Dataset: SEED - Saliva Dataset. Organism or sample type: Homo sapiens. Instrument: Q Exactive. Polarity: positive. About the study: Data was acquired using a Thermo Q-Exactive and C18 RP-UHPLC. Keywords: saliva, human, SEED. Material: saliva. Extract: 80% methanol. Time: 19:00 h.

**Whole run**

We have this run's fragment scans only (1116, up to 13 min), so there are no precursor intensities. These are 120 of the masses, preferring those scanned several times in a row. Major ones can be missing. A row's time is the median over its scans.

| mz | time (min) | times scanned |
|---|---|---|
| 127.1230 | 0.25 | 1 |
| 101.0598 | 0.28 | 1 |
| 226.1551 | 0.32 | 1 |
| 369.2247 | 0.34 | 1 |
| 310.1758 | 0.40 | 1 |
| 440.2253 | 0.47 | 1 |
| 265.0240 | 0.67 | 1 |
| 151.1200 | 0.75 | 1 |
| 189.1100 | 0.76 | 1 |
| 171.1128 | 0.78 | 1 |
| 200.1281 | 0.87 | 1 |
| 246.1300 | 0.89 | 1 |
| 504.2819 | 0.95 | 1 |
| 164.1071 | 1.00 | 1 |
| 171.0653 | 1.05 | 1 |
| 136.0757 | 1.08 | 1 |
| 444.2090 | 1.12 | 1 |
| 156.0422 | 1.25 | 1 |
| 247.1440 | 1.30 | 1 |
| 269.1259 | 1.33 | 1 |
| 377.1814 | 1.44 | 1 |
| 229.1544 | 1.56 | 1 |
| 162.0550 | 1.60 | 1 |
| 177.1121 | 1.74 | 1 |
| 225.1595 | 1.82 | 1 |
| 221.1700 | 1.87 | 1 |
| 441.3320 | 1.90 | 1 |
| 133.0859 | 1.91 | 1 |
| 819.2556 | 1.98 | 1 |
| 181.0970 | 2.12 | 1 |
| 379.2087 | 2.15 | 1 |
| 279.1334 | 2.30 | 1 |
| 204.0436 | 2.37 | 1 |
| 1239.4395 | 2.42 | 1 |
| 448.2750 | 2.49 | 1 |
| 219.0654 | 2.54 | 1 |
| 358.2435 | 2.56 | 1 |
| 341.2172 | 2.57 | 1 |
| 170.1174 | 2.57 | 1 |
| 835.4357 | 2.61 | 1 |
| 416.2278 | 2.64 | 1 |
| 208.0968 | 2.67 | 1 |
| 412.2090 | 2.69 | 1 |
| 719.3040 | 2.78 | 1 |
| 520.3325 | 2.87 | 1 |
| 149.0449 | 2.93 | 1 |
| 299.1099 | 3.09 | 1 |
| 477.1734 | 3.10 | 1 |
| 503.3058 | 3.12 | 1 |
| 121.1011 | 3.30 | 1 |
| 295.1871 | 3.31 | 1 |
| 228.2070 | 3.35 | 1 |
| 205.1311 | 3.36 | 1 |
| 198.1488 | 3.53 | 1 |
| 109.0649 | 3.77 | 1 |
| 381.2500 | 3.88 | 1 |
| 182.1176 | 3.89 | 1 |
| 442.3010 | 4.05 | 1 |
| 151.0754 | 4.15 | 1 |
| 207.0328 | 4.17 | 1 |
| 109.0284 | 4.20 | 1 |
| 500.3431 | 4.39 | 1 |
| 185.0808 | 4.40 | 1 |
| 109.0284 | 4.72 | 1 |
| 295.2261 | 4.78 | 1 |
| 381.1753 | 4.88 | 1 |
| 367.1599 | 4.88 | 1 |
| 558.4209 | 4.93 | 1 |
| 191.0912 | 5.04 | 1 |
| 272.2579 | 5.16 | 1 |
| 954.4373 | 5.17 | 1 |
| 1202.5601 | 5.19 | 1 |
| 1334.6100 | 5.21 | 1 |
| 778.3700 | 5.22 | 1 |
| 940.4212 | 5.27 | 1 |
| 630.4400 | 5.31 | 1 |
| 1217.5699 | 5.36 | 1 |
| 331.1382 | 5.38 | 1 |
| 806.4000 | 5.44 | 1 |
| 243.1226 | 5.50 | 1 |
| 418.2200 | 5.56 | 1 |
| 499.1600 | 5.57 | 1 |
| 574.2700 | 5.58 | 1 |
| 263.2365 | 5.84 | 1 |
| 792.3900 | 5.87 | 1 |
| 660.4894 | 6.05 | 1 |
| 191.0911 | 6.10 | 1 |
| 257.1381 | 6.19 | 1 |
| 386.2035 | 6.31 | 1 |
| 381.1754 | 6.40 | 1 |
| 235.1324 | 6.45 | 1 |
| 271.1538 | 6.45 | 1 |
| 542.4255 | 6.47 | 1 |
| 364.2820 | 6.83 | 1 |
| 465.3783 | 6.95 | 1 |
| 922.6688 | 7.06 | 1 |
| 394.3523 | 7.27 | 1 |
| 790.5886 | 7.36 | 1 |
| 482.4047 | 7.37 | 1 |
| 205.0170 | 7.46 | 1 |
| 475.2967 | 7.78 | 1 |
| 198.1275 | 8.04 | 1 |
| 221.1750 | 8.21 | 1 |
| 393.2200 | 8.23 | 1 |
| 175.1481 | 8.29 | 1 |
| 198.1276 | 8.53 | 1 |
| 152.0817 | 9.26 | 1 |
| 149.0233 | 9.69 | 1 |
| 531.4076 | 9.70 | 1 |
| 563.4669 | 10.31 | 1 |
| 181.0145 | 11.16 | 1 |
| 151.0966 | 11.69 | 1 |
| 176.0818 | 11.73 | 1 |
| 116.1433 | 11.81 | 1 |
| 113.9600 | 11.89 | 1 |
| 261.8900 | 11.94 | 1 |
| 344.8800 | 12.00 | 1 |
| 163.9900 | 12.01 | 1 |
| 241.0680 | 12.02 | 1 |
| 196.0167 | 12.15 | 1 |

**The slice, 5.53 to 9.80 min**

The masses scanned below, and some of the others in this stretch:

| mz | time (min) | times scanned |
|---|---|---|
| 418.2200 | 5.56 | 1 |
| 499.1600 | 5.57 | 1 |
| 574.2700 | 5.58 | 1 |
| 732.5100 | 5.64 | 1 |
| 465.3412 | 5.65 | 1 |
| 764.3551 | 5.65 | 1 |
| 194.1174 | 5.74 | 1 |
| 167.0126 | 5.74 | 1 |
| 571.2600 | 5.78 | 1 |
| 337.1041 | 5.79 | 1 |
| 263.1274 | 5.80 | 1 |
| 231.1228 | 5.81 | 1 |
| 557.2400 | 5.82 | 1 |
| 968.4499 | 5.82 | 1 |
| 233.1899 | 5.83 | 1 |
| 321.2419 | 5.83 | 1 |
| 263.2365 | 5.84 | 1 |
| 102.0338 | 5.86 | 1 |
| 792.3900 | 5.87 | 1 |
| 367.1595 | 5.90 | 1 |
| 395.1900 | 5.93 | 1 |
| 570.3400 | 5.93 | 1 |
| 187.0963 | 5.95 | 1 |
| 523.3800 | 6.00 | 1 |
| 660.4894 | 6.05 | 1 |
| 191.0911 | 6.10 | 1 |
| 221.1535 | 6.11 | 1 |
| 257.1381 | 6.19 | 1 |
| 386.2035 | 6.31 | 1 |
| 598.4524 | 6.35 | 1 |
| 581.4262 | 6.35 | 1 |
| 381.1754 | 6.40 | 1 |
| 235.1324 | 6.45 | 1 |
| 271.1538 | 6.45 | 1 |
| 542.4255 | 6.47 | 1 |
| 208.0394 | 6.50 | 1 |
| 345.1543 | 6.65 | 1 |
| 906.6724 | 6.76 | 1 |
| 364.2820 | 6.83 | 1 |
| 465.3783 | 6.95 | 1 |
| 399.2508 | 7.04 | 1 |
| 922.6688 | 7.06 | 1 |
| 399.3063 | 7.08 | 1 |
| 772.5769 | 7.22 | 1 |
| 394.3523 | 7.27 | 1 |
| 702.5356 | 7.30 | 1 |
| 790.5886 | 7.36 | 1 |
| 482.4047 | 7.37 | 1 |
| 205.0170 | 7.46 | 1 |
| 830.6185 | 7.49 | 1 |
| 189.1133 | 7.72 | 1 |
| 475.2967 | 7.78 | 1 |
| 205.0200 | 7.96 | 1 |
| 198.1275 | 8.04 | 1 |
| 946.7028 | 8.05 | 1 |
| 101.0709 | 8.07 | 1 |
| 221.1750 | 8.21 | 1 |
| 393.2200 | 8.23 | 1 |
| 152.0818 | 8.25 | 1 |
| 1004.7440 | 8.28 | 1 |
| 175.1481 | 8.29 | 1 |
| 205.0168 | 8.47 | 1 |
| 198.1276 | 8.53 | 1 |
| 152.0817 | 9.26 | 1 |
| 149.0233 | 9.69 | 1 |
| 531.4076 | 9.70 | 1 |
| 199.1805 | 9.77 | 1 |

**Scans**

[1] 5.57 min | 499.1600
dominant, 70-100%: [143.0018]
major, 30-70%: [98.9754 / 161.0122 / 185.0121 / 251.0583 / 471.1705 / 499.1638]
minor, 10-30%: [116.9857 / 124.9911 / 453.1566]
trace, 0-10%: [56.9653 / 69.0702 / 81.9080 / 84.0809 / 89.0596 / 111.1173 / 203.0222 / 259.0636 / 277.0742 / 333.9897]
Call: By mass alone: 111.1173 C8H15+, 89.0596 C4H9O2+, 84.0809 C5H10N+, 69.0702 C5H9+. No confident formula. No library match.

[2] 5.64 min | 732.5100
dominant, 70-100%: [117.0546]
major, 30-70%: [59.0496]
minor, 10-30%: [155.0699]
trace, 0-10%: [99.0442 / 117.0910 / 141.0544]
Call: By mass alone: 141.0544 C7H9O3+, 117.0910 C6H13O2+, 117.0546 C5H9O3+, 99.0442 C5H7O2+, 59.0496 C3H7O+. No confident formula. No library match.

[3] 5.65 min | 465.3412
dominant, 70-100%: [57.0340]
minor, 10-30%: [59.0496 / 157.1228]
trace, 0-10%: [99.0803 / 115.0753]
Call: C24H49O8+; most likely C24H48O8 as [M+H]+. No structure assigned. Confidence 0.86. Class: Organooxygen compounds.
Fragment ions:
  57.0340 C3H5O+
  59.0496 C3H7O+
  99.0803 C6H11O+
  115.0753 C6H11O2+
  157.1228 C9H17O2+
Candidates, with the chance of each:
  C=CCOCC(C)OCC(C)OCC(C)OCC(C)OCC(C)OCC(C)OCC(C)O as [M+H]+ (in silico) (0.16)
  PPG (8), CC(O)COC(C)COC(C)COC(C)COC(C)COC(C)COC(C)COC(C)CO as [M+H-H2O]+ (0.10)
  not listed (0.74)

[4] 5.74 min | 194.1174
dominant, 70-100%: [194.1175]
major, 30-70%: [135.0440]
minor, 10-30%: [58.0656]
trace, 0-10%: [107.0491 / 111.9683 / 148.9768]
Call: [M]+ of C11H16NO2; best candidate, uncertain: (4-carboxyphenyl)methyl-trimethylazanium, C[N+](C)(C)Cc1ccc(C(=O)O)cc1. Confidence 0.56.
Fragment ions:
  58.0656 C3H8N+ (C8H8O2 lost)
  107.0491 C7H7O+ (C4H9NO lost)
  135.0440 C8H7O2+ (C3H9N lost)
  194.1175 C11H16NO2+ precursor
Candidates for C11H16NO2 [M]+, with the chance of each:
  (4-carboxyphenyl)methyl-trimethylazanium, C[N+](C)(C)Cc1ccc(C(=O)O)cc1 (0.56)
  (3-carboxyphenyl)methyl-trimethylazanium, C[N+](C)(C)Cc1cccc(C(=O)O)c1 (0.06)
  not listed (0.38)

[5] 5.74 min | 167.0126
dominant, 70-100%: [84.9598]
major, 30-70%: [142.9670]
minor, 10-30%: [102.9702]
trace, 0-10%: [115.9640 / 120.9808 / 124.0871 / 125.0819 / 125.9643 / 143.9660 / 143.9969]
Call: Likely inorganic or metal-containing ion. Confidence 0.80.

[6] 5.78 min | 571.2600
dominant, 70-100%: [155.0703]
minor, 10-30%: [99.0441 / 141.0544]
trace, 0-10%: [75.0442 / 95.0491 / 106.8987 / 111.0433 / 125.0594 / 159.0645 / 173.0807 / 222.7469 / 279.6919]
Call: Tentative composition C24H43O15+. Confidence 0.82.
Fragment ions:
  75.0442 C3H7O2+
  95.0491 C6H7O+
  99.0441 C5H7O2+
  111.0433 C6H7O2+
  125.0594 C7H9O2+
  141.0544 C7H9O3+
  155.0703 C8H11O3+
  159.0645 C7H11O4+
  173.0807 C8H13O4+

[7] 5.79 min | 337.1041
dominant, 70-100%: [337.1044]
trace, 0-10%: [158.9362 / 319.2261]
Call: The ion is C18H18NaO5+. This ion alone may not settle the call.

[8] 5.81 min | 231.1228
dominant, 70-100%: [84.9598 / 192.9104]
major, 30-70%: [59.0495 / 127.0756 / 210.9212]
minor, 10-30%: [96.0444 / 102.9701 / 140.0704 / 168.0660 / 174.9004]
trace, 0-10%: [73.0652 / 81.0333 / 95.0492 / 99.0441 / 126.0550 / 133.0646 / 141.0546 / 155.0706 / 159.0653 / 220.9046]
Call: Tentative composition C11H19O5+. This ion alone may not settle the call. Much of the strong signal is not assigned to this ion.

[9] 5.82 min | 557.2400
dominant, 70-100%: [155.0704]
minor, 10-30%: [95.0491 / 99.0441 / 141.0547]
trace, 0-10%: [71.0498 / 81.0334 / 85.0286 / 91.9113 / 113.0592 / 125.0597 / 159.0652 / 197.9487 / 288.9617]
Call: By mass alone: 159.0652 C7H11O4+, 155.0704 C8H11O3+, 141.0547 C7H9O3+, 125.0597 C7H9O2+, 99.0441 C5H7O2+, 95.0491 C6H7O+, 85.0286 C4H5O2+, 81.0334 C5H5O+, 71.0498 C4H7O+. Ranked ion formulas (unconfirmed): C30H37O10+ 0.16. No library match.

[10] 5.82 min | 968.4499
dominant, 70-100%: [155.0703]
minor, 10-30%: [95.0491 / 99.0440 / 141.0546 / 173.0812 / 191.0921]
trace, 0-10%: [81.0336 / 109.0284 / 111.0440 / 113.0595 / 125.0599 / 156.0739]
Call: By mass alone: 173.0812 C8H13O4+, 155.0703 C8H11O3+, 141.0546 C7H9O3+, 111.0440 C6H7O2+, 109.0284 C6H5O2+, 99.0440 C5H7O2+, 95.0491 C6H7O+, 81.0336 C5H5O+. No confident formula. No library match.

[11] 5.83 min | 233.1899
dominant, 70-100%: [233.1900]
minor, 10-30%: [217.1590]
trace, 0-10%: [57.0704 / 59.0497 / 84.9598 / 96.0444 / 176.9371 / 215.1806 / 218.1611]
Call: C16H25O+; most likely C16H24O as [M+H]+. No structure assigned. Confidence 0.83.
Fragment ions:
  57.0704 C4H9+ (C12H16O lost)
  59.0497 C3H7O+ (C13H18 lost)
  217.1590 C15H21O+ (CH4 lost)
  233.1900 C16H25O+ precursor
Candidates for C16H24O [M+H]+, with the chance of each:
  1-(3,5-ditert-butylphenyl)ethanone, CC(=O)c1cc(C(C)(C)C)cc(C(C)(C)C)c1 (0.18)
  not listed (0.82)

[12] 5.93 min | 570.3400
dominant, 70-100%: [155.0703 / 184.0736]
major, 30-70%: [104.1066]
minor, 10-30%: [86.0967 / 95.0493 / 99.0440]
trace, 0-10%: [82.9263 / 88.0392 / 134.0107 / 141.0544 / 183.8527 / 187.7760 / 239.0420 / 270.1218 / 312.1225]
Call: By mass alone: 155.0703 C8H11O3+, 141.0544 C7H9O3+, 104.1066 C5H14NO+, 99.0440 C5H7O2+, 95.0493 C6H7O+, 88.0392 C3H6NO2+, 86.0967 C5H12N+. Ranked ion formulas (unconfirmed): C31H49NNaO7+ 0.29. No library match.

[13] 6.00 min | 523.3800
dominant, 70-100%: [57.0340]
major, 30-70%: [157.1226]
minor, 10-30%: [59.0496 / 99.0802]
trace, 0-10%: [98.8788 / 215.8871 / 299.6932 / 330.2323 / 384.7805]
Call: By mass alone: 157.1226 C9H17O2+, 99.0802 C6H11O+, 59.0496 C3H7O+, 57.0340 C3H5O+. Ranked ion formulas (unconfirmed): C34H51O4+ 0.19. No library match.

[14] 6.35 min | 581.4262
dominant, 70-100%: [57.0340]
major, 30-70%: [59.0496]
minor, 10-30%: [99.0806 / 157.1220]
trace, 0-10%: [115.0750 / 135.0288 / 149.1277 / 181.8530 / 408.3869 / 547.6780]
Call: C30H61O10+; most likely C30H60O10 as [M+H]+. No structure assigned. Confidence 0.73. Class: Organooxygen compounds.
Fragment ions:
  57.0340 C3H5O+
  59.0496 C3H7O+
  99.0806 C6H11O+
  115.0750 C6H11O2+
  135.0288 C4H7O5+
  157.1220 C9H17O2+
Candidates, with the chance of each:
  C=CCOCC(C)OCC(C)OCC(C)OCC(C)OCC(C)OCC(C)OCC(C)OCC(C)OCC(C)O as [M+H]+ (in silico) (0.09)
  PPG (10), CC(O)COC(C)COC(C)COC(C)COC(C)COC(C)COC(C)COC(C)COC(C)COC(C)CO as [M+H-H2O]+ (0.09)
  C=CCOC(C)COC(C)COC(C)COC(C)COC(C)COC(C)COC(C)COC(C)COC(C)CO as [M+H]+ (in silico) (0.05)
  C=CCOCC(C)OCC(C)OCC(C)OCC(C)O as [2M+H]+ (0.05)
  not listed (0.72)

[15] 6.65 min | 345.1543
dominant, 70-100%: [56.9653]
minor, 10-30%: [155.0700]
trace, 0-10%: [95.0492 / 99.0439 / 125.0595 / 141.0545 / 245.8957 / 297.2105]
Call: The ion is C16H25O8+. This scan alone may not settle the call. Much of the strong signal is not assigned to this ion.

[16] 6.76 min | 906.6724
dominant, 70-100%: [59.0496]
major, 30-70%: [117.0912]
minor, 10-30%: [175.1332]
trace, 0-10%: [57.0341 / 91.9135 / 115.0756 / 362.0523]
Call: [M+NH4]+ of C45H92O16, probably CC(O)COC(C)COC(C)COC(C)COC(C)COC(C)COC(C)COC(C)COC(C)COC(C)COC(C)COC(C)COC(C)COC(C)COC(C)CO. Confidence 0.77. Class: Organooxygen compounds.
Fragment ions:
  57.0341 C3H5O+
  59.0496 C3H7O+
  115.0756 C6H11O2+
  117.0912 C6H13O2+
  175.1332 C9H19O3+
Candidates for C45H92O16 [M+NH4]+, with the chance of each:
  CC(O)COC(C)COC(C)COC(C)COC(C)COC(C)COC(C)COC(C)COC(C)COC(C)COC(C)COC(C)COC(C)COC(C)COC(C)CO (0.77)
  not listed (0.23)

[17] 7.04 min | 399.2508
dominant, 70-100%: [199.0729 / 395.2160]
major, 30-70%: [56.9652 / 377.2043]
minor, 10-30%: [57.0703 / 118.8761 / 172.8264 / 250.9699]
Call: The ion is C18H40O7P+.

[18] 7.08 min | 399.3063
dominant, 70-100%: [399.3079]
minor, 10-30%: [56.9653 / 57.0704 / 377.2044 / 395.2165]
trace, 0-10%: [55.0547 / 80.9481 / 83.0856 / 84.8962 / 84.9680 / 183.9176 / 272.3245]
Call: By mass alone: 83.0856 C6H11+, 57.0704 C4H9+, 55.0547 C4H7+. No confident formula. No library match.

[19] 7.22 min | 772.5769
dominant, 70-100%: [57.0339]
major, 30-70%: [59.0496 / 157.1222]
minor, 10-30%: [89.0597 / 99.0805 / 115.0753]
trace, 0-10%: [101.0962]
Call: C39H82NO13+; most likely C39H78O13 as [M+NH4]+. No structure assigned. Confidence 0.82.
Fragment ions:
  57.0339 C3H5O+
  59.0496 C3H7O+
  89.0597 C4H9O2+
  99.0805 C6H11O+
  101.0962 C6H13O+
  115.0753 C6H11O2+
  157.1222 C9H17O2+
Candidates for C39H78O13 [M+NH4]+, with the chance of each:
  C=CCOCC(C)OCC(C)OCC(C)OCC(C)OCC(C)OCC(C)OCC(C)OCC(C)OCC(C)OCC(C)OCC(C)OCC(C)O (in silico) (0.13)
  C=CCOC(C)COC(C)COC(C)COC(C)COC(C)COC(C)COC(C)COC(C)COC(C)COC(C)COC(C)COC(C)CO (in silico) (0.06)
  not listed (0.81)

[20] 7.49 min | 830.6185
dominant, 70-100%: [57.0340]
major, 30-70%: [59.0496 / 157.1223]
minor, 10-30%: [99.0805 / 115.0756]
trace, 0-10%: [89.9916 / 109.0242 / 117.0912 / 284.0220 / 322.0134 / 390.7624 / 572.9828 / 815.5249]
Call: C42H88NO14+; most likely C42H84O14 as [M+NH4]+. No structure assigned. Confidence 0.81.
Fragment ions:
  57.0340 C3H5O+
  59.0496 C3H7O+
  99.0805 C6H11O+
  115.0756 C6H11O2+
  117.0912 C6H13O2+
  157.1223 C9H17O2+
Candidates for C42H84O14 [M+NH4]+, with the chance of each:
  C=CCOC(C)COC(C)COC(C)COC(C)COC(C)COC(C)COC(C)COC(C)COC(C)COC(C)COC(C)COC(C)COC(C)CO (in silico) (0.15)
  C=CCOCC(C)OCC(C)OCC(C)OCC(C)OCC(C)OCC(C)OCC(C)OCC(C)OCC(C)OCC(C)OCC(C)OCC(C)OCC(C)O (in silico) (0.06)
  not listed (0.79)

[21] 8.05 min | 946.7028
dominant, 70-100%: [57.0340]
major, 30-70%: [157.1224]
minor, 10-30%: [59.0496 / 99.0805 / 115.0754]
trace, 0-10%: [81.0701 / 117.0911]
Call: By mass alone: 157.1224 C9H17O2+, 115.0754 C6H11O2+, 99.0805 C6H11O+, 59.0496 C3H7O+, 57.0340 C3H5O+. No confident formula. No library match.

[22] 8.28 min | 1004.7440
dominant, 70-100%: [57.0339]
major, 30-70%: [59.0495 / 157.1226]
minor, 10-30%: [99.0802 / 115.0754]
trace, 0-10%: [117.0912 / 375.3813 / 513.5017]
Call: By mass alone: 157.1226 C9H17O2+, 117.0912 C6H13O2+, 115.0754 C6H11O2+, 99.0802 C6H11O+, 59.0495 C3H7O+, 57.0339 C3H5O+. No confident formula. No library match.

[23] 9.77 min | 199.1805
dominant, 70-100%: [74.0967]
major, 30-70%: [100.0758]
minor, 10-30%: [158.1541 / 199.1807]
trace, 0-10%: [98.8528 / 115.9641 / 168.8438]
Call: C11H23N2O+; most likely C11H22N2O as [M+H]+. No structure assigned. Confidence 0.83.
Fragment ions:
  74.0967 C4H12N+ (C7H11NO lost)
  100.0758 C5H10NO+ (C6H13N lost)
  158.1541 C9H20NO+ (C2H3N lost)
  199.1807 C11H23N2O+ precursor
Candidates for C11H22N2O [M+H]+, with the chance of each:
  3-cyclohexyl-1,1-diethylurea, CCN(CC)C(=O)NC1CCCCC1 (0.36)
  not listed (0.64)

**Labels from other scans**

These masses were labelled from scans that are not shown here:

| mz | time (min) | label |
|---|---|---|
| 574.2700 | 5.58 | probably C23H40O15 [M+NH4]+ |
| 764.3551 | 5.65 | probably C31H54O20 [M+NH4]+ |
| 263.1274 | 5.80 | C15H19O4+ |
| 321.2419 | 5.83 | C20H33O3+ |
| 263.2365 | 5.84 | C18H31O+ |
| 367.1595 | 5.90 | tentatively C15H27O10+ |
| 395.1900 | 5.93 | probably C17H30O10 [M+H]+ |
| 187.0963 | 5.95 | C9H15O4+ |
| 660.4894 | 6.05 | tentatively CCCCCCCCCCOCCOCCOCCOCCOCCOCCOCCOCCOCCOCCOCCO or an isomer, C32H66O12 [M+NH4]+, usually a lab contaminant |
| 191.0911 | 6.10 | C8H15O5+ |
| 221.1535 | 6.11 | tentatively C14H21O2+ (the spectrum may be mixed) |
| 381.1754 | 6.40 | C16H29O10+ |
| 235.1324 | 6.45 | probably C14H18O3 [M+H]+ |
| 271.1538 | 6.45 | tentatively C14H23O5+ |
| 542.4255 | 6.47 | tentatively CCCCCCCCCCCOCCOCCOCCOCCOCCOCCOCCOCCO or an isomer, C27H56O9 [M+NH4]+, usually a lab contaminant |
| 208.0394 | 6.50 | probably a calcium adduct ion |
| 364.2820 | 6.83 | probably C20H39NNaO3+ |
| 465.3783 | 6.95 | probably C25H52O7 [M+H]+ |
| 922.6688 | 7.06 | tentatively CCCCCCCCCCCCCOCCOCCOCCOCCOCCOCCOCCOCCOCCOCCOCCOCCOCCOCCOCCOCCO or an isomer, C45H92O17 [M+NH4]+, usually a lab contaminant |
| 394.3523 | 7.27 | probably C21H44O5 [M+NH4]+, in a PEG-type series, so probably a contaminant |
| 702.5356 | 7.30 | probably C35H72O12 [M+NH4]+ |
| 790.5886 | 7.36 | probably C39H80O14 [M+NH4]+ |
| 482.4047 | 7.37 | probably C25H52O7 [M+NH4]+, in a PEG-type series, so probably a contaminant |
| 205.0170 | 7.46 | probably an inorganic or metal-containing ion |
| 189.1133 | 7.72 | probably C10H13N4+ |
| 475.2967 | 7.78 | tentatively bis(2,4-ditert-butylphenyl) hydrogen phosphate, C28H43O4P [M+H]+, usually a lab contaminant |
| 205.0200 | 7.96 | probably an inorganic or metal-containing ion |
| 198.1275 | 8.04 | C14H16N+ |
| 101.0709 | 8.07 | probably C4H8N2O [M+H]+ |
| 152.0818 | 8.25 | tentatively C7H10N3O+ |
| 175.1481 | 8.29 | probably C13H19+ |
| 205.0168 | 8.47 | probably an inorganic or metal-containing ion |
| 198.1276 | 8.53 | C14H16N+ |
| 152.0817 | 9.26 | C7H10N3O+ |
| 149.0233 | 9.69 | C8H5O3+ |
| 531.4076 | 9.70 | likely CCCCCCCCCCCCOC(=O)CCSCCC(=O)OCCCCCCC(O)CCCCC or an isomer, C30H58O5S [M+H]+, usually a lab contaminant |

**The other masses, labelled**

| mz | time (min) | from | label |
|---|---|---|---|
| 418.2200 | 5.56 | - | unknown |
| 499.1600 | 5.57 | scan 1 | unknown |
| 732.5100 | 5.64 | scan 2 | unknown |
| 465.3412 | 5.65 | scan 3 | probably C24H48O8 [M+H]+ |
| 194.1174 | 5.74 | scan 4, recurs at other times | tentatively (4-carboxyphenyl)methyl-trimethylazanium, C11H16NO2 [M]+, usually a lab contaminant (perhaps background, or a peak's tail) |
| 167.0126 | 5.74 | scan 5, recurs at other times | probably an inorganic or metal-containing ion (perhaps background, or a peak's tail) |
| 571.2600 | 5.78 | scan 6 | tentatively C24H43O15+ |
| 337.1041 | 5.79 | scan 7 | probably C18H18NaO5+ |
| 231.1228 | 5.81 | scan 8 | tentatively C11H19O5+ (the spectrum may be mixed) |
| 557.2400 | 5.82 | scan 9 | unknown |
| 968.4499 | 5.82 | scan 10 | unknown |
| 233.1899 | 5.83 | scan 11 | probably C16H24O [M+H]+ |
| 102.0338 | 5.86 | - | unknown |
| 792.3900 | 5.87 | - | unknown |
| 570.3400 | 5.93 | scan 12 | unknown |
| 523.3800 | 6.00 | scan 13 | unknown |
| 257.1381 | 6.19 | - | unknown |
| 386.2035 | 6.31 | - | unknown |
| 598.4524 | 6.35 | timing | probably [M+NH4]+ of the molecule that gives 581.4262 (C30H60O10) |
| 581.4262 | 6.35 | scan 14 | probably C30H60O10 [M+H]+ |
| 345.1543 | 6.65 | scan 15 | probably C16H25O8+ (the spectrum may be mixed) |
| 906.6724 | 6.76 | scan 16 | likely CC(O)COC(C)COC(C)COC(C)COC(C)COC(C)COC(C)COC(C)COC(C)COC(C)COC(C)COC(C)COC(C)COC(C)COC(C)CO, C45H92O16 [M+NH4]+, usually a lab contaminant |
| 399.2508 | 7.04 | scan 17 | probably C18H40O7P+ |
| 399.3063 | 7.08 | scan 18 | unknown |
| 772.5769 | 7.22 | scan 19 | probably C39H78O13 [M+NH4]+ |
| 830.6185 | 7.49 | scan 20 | probably C42H84O14 [M+NH4]+ |
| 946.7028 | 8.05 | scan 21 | unknown |
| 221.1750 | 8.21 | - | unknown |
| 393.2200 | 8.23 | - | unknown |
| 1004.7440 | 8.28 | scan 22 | unknown |
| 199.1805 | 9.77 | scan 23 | probably C11H22N2O [M+H]+ |

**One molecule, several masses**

- At 6.35 min, 2 masses probably come from one molecule, C30H60O10: 581.4262 [M+H]+ and 598.4524 [M+NH4]+.